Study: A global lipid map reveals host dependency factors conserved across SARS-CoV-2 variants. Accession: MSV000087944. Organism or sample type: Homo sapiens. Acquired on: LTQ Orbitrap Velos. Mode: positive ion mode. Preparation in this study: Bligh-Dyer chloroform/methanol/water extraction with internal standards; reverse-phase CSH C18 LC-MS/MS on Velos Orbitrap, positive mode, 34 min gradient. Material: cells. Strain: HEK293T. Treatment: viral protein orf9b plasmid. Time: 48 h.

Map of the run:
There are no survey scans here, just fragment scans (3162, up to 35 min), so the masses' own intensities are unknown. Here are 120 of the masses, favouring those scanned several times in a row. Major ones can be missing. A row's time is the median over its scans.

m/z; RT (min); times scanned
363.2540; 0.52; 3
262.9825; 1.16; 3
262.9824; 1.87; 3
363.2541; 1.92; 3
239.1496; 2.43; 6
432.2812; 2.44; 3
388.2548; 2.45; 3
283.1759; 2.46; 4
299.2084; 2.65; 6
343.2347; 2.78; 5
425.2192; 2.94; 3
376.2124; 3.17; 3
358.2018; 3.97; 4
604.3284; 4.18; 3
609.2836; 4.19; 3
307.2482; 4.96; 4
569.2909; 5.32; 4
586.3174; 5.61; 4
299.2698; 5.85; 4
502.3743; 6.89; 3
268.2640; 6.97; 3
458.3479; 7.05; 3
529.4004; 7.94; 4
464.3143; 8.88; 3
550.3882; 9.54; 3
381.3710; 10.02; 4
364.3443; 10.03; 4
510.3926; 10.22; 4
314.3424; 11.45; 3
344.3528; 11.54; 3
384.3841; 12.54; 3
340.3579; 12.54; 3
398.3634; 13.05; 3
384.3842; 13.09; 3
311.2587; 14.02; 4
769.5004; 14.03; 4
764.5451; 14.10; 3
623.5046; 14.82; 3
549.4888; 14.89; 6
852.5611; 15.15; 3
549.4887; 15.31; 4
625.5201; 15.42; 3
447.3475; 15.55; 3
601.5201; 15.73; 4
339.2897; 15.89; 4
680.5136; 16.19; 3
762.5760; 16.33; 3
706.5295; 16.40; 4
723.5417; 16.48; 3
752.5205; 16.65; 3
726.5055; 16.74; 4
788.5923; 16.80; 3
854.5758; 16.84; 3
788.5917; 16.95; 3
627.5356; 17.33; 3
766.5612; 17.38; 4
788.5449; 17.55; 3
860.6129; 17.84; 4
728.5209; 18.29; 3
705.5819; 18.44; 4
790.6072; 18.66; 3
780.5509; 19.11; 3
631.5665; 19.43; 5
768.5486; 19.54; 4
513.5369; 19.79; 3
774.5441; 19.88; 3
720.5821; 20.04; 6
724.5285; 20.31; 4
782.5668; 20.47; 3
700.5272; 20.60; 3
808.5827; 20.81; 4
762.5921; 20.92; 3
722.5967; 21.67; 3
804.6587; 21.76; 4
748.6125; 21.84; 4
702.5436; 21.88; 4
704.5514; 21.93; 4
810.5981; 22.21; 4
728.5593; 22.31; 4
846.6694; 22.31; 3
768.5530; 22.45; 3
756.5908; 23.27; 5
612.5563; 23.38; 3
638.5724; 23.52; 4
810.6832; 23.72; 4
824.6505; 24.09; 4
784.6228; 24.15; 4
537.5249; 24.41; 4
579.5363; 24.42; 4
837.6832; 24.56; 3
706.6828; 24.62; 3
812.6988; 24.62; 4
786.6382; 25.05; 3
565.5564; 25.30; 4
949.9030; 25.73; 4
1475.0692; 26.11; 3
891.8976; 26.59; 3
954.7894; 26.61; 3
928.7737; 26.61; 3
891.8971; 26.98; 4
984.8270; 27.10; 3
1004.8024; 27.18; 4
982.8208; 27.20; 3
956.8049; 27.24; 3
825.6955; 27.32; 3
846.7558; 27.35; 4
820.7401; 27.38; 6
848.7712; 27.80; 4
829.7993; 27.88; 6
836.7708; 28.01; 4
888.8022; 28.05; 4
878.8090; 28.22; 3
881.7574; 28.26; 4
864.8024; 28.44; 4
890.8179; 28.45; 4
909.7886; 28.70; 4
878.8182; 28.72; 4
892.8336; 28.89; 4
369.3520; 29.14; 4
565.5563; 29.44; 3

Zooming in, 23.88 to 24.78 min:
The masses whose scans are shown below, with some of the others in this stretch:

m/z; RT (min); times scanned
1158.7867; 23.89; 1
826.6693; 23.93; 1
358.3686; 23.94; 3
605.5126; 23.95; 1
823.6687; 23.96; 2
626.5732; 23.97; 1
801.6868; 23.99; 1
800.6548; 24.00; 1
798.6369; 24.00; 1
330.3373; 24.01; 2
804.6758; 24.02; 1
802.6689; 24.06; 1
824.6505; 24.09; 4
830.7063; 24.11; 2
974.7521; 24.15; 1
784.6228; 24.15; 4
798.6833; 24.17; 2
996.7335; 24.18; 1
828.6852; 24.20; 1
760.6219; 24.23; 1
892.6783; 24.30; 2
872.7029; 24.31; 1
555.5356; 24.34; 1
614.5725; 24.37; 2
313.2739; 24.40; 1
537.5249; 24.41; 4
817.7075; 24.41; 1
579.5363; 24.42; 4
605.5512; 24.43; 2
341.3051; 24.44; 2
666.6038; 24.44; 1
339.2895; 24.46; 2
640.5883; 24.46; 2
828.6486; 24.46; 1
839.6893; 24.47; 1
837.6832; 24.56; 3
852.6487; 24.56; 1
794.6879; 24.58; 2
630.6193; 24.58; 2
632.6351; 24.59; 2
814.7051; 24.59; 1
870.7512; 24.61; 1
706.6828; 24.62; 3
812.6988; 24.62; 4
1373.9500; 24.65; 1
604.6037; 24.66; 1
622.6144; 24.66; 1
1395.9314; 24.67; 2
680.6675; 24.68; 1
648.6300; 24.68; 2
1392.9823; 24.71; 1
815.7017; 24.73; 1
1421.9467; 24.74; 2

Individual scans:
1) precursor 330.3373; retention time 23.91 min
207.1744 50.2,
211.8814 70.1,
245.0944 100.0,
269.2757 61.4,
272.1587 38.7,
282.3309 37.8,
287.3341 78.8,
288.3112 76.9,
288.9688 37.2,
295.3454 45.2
Ion formula probably C20H44NO2+. Some main peaks are unassigned, so the spectrum may be mixed.

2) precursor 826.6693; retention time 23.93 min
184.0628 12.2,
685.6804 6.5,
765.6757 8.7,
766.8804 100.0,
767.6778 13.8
Ion formula probably C48H93NO7P+. This scan alone may not settle the call. Some main peaks are unassigned, so the spectrum may be mixed.

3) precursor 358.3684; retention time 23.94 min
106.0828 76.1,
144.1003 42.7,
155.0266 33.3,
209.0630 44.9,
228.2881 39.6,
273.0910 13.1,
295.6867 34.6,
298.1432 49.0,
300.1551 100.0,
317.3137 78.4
Ion formula probably C22H48NO2+.

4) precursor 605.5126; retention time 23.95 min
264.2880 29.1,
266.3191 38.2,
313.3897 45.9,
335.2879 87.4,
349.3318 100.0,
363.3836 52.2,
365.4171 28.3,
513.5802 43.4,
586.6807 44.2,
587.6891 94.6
Ion formula probably C36H70NaO5+. This ion alone may not settle the call.

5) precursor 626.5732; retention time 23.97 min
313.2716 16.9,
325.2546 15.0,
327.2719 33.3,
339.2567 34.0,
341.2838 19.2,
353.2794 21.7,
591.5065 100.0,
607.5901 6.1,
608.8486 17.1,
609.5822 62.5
Ion formula probably C38H76NO5+. This scan alone may not settle the call. Some main peaks are unassigned, so the spectrum may be mixed.

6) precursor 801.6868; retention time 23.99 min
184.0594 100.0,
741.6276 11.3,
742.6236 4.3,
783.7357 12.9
Ion formula probably C46H94N2O6P+. This scan alone may not settle the call.

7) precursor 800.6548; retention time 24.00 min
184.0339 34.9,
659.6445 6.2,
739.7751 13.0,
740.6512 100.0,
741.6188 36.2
Ion formula probably C46H91NO7P+. This scan alone may not settle the call.

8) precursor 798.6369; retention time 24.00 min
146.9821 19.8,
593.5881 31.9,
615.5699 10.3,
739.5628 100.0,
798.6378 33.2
Probably PC O-36:0, C44H90NO7P, as [M+Na]+.
Peak assignments: 146.9821: C2H5NaO4P+; 593.5881: C39H77O3+; 615.5699: C39H76NaO3+; 739.5628: C41H81NaO7P+; 798.6378: precursor

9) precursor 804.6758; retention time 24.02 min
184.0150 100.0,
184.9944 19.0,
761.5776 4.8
Ion formula probably C46H93NO7P+. The selected precursor is its M+2 isotope peak.

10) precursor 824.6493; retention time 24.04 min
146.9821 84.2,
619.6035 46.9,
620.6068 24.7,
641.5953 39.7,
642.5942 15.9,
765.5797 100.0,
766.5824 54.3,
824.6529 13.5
Ion formula probably C46H92NNaO7P+.
Peak assignments: 146.9821: C2H5NaO4P+; 619.6035: C41H79O3+; 765.5797: C43H83NaO7P+; 824.6529: precursor

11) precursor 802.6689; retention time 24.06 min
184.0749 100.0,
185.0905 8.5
Ion formula probably C46H93NO7P+.

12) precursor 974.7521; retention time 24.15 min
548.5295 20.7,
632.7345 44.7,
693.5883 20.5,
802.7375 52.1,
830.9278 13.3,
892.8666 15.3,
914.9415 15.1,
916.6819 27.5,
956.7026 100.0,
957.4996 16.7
Ion formula probably C54H104NO13+. This scan alone may not settle the call.

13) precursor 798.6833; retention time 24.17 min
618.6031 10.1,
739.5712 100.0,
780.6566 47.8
Ion formula probably C47H92NO8+. This scan alone may not settle the call. Some main peaks are unassigned, so the spectrum may be mixed.

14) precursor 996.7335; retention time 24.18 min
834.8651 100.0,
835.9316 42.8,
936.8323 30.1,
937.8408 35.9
Ion formula probably C54H103NNaO13+. This scan alone may not settle the call.

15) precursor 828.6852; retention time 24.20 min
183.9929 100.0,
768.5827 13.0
Ion formula probably C48H95NO7P+. This scan alone may not settle the call.
Peak assignments: 183.9929: C7H5O4P+•

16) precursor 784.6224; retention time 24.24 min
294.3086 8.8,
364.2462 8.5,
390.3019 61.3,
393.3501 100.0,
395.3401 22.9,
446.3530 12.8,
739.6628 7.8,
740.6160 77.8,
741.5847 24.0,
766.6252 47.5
Ion formula probably C45H87NO7P+. This scan alone may not settle the call.
Peak assignments: 390.3019: C24H40NO3+; 393.3501: C22H50O3P+

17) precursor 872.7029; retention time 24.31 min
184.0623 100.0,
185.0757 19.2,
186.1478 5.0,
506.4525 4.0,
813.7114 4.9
Ion formula probably C50H97NO8P+. The selected precursor is its M+2 isotope peak.

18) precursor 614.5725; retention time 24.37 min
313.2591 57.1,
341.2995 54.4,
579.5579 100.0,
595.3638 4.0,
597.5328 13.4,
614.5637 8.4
Ion formula probably C37H76NO5+. This scan alone may not settle the call.

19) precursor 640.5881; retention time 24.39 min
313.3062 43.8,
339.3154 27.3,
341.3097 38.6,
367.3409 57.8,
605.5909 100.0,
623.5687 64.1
Ion formula C39H78NO5+; adduct and structure open.

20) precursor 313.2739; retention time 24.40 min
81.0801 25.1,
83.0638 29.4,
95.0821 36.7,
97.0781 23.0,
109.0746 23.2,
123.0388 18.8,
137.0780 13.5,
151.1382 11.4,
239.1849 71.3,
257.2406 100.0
Ion formula probably C19H37O3+. This scan alone may not settle the call. Some main peaks are unassigned, so the spectrum may be mixed.

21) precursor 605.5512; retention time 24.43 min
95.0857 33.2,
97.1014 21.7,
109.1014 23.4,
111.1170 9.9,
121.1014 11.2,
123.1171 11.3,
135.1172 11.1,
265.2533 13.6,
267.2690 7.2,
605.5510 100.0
Likely formula C39H74O5 ([M+H-H2O]+, ion C39H73O4+).
Peak assignments: 95.0857: C7H11+; 97.1014: C7H13+; 109.1014: C8H13+; 111.1170: C8H15+; 121.1014: C9H13+; 123.1171: C9H15+; 135.1172: C10H15+; 265.2533: C18H33O+; 267.2690: C18H35O+; 605.5510: precursor

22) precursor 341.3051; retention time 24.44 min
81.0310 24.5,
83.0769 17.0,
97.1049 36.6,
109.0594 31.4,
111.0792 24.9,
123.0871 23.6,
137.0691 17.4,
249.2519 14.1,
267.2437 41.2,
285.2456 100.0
Ion formula C21H41O3+; adduct and structure open. This scan alone may not settle the call. Some main peaks are unassigned, so the spectrum may be mixed.

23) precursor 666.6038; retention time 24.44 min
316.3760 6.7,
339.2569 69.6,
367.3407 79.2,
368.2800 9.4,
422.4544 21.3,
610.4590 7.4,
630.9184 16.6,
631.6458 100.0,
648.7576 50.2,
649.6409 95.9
Ion formula probably C41H80NO5+. This scan alone may not settle the call. Some main peaks are unassigned, so the spectrum may be mixed.

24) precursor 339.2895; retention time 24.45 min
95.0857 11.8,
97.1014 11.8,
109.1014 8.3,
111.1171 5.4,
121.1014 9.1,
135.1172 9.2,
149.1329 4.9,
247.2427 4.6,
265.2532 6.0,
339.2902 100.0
Likely formula C21H40O4 ([M+H-H2O]+, ion C21H39O3+).
Peak assignments: 95.0857: C7H11+; 97.1014: C7H13+; 109.1014: C8H13+; 111.1171: C8H15+; 121.1014: C9H13+; 135.1172: C10H15+; 149.1329: C11H17+; 247.2427: C18H31+; 265.2532: C18H33O+; 339.2902: precursor

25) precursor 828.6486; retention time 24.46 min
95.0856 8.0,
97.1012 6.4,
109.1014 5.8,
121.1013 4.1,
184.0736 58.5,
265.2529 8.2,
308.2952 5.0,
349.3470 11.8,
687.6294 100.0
Ion formula C47H91NO8P+; adduct and structure open. Class: Glycerophospholipids.
Peak assignments: 95.0856: C7H11+; 97.1012: C7H13+; 109.1014: C8H13+; 121.1013: C9H13+; 184.0736: C5H15NO4P+; 265.2529: C18H33O+; 308.2952: C20H38NO+; 349.3470: C24H45O+; 687.6294: C45H83O4+

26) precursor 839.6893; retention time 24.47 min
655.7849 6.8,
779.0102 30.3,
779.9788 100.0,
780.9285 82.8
Ion formula probably C47H95N2NaO6P+. The selected precursor is its M+2 isotope peak.

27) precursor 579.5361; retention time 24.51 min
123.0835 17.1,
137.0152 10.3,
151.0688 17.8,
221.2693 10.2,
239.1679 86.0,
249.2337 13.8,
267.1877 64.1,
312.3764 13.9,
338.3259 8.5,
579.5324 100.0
Ion formula C37H71O4+; adduct and structure open. This scan alone may not settle the call.

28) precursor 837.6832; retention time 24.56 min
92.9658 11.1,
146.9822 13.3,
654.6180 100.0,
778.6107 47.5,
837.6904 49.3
Probably SM 42:1;O2, C47H95N2O6P, as [M+Na]+.
Peak assignments: 146.9822: C2H5NaO4P+; 778.6107: C44H86NNaO6P+; 837.6904: precursor

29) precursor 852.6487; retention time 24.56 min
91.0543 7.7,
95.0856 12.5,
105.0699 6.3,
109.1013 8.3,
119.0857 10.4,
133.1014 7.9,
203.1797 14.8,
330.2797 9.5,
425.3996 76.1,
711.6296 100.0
Level 3: PE 44:4 | C49H90NO8P | [M+H]+.
Peak assignments: 91.0543: C7H7+; 95.0856: C7H11+; 105.0699: C8H9+; 109.1013: C8H13+; 119.0857: C9H11+; 133.1014: C10H13+; 203.1797: C15H23+; 330.2797: C22H36NO+; 425.3996: C27H53O3+; 711.6296: C47H83O4+

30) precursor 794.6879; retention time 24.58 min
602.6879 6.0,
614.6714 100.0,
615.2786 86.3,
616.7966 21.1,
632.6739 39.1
A weak lead: HexCer 42:1;O2, C48H93NO8, [M+H-H2O]+.

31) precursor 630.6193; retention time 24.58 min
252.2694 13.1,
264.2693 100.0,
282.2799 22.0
Level 3: Cer 18:1;O2/24:1 | C42H81NO3 | [M+H-H2O]+. Double-bond positions are not determined.
Peak assignments: 252.2694: C17H34N+; 264.2693: C18H34N+; 282.2799: C18H36NO+

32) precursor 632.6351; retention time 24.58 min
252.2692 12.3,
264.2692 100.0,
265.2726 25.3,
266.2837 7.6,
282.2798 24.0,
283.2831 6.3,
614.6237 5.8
Level 3: Cer 18:1;O2/24:0 | C42H83NO3 | [M+H-H2O]+.
Peak assignments: 252.2692: C17H34N+; 264.2692: C18H34N+; 266.2837: C18H36N+; 282.2798: C18H36NO+; 614.6237: C42H80NO+

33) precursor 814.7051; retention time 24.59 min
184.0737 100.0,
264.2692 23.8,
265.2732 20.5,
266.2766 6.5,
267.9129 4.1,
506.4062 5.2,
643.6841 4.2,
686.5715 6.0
A weak lead: CerP 48:1;O2, C48H96NO6P, [M+H]+.
Peak assignments: 184.0737: C5H15NO4P+; 264.2692: C18H34N+

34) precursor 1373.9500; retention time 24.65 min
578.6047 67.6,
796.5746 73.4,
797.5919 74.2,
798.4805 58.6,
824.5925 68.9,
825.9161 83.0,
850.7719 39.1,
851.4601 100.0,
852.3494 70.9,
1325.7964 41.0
Ion formula probably C75H139O17P2+. This ion alone may not settle the call. Some main peaks are unassigned, so the spectrum may be mixed.

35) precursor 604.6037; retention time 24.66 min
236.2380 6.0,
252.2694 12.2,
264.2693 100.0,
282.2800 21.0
Lipid: Cer 18:1;O2/22:0 (C40H79NO3, [M+H-H2O]+).
Peak assignments: 236.2380: C16H30N+; 252.2694: C17H34N+; 264.2693: C18H34N+; 282.2800: C18H36NO+

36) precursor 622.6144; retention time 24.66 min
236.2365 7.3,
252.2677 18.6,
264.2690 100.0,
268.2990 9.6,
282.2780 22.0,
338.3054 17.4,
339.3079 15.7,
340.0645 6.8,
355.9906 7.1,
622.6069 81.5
Level 3: Cer 18:1;O2/22:0 | C40H79NO3 | [M+H]+.
Peak assignments: 264.2690: C18H34N+; 338.3054: C21H40NO2+; 622.6069: precursor

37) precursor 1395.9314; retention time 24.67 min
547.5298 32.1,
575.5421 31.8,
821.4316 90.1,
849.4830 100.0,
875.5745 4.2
Ion formula probably C75H138NaO17P2+. This scan alone may not settle the call. Some main peaks are unassigned, so the spectrum may be mixed.

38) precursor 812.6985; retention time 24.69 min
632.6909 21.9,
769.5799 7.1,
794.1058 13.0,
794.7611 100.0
Ion formula probably C48H94NO8+. This scan alone may not settle the call. Some main peaks are unassigned, so the spectrum may be mixed.

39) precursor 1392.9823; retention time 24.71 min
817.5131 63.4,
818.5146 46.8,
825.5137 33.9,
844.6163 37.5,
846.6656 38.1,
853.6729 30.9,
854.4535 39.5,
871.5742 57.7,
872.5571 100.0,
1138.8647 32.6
Ion formula probably C75H142NO17P2+. The selected precursor is its M+2 isotope peak.

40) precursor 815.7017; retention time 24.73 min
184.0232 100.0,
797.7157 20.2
Ion formula probably C47H96N2O6P+.

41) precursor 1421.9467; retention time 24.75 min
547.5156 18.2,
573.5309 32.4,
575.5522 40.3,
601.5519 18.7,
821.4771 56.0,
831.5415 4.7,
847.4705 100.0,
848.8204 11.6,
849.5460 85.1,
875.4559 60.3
Ion formula probably C77H140NaO17P2+. This ion alone may not settle the call. Some main peaks are unassigned, so the spectrum may be mixed.

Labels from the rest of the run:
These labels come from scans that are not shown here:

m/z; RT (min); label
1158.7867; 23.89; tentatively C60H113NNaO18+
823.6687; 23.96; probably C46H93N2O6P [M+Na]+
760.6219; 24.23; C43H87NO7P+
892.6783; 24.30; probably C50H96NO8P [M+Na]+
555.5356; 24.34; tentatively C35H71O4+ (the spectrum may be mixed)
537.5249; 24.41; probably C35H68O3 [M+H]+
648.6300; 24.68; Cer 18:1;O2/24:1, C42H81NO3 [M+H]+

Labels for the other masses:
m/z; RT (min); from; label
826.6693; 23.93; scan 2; tentatively C48H93NO7P+ (the spectrum may be mixed)
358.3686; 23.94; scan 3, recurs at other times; tentatively C22H48NO2+ (perhaps background, or a peak's tail)
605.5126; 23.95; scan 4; tentatively C36H70NaO5+
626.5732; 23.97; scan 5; tentatively C38H76NO5+ (the spectrum may be mixed)
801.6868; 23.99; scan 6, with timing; probably [M+H]+ of the molecule that gives 823.6687 (C46H93N2O6P)
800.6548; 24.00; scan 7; tentatively C46H91NO7P+
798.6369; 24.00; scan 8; likely PC O-36:0, C44H90NO7P [M+Na]+
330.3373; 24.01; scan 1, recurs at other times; tentatively C20H44NO2+ (the spectrum may be mixed) (perhaps background, or a peak's tail)
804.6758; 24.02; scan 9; perhaps an isotope peak of C46H93NO7P+
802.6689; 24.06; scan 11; tentatively C46H93NO7P+
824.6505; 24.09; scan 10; tentatively C46H92NNaO7P+
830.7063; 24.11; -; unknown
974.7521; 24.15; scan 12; tentatively C54H104NO13+
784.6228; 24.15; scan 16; tentatively C45H87NO7P+
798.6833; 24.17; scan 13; tentatively C47H92NO8+ (the spectrum may be mixed)
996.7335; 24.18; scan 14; tentatively C54H103NNaO13+
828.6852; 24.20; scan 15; tentatively C48H95NO7P+
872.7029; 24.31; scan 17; perhaps an isotope peak of C50H97NO8P+
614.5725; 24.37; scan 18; tentatively C37H76NO5+
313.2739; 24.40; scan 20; tentatively C19H37O3+ (the spectrum may be mixed)
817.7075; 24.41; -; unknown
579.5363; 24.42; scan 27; probably C37H71O4+
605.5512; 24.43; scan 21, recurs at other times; probably C39H74O5 [M+H-H2O]+ (perhaps background, or a peak's tail)
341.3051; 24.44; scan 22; probably C21H41O3+ (the spectrum may be mixed)
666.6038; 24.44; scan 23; tentatively C41H80NO5+ (the spectrum may be mixed)
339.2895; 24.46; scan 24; probably C21H40O4 [M+H-H2O]+
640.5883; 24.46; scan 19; probably C39H78NO5+
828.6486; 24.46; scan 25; C47H91NO8P+
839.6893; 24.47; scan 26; perhaps an isotope peak of C47H95N2NaO6P+
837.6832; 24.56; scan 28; likely SM 42:1;O2, C47H95N2O6P [M+Na]+
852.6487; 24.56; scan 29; PE 44:4, C49H90NO8P [M+H]+
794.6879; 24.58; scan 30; tentatively HexCer 42:1;O2, C48H93NO8 [M+H-H2O]+
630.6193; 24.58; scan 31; Cer 18:1;O2/24:1, C42H81NO3 [M+H-H2O]+
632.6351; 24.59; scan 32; Cer 18:1;O2/24:0, C42H83NO3 [M+H-H2O]+
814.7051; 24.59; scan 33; tentatively CerP 48:1;O2, C48H96NO6P [M+H]+
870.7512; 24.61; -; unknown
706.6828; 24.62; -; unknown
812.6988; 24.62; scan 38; tentatively C48H94NO8+ (the spectrum may be mixed)
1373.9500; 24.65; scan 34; tentatively C75H139O17P2+ (the spectrum may be mixed)
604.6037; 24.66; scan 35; Cer 18:1;O2/22:0, C40H79NO3 [M+H-H2O]+
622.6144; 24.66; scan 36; Cer 18:1;O2/22:0, C40H79NO3 [M+H]+
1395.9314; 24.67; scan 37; tentatively C75H138NaO17P2+ (the spectrum may be mixed)
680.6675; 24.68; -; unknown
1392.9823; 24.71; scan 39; perhaps an isotope peak of C75H142NO17P2+
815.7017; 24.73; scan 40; tentatively C47H96N2O6P+
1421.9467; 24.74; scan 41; tentatively C77H140NaO17P2+ (the spectrum may be mixed)

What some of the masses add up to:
- At 23.96 min, 2 masses probably come from one molecule, C46H93N2O6P: 823.6687 [M+Na]+ and 801.6868 [M+H]+.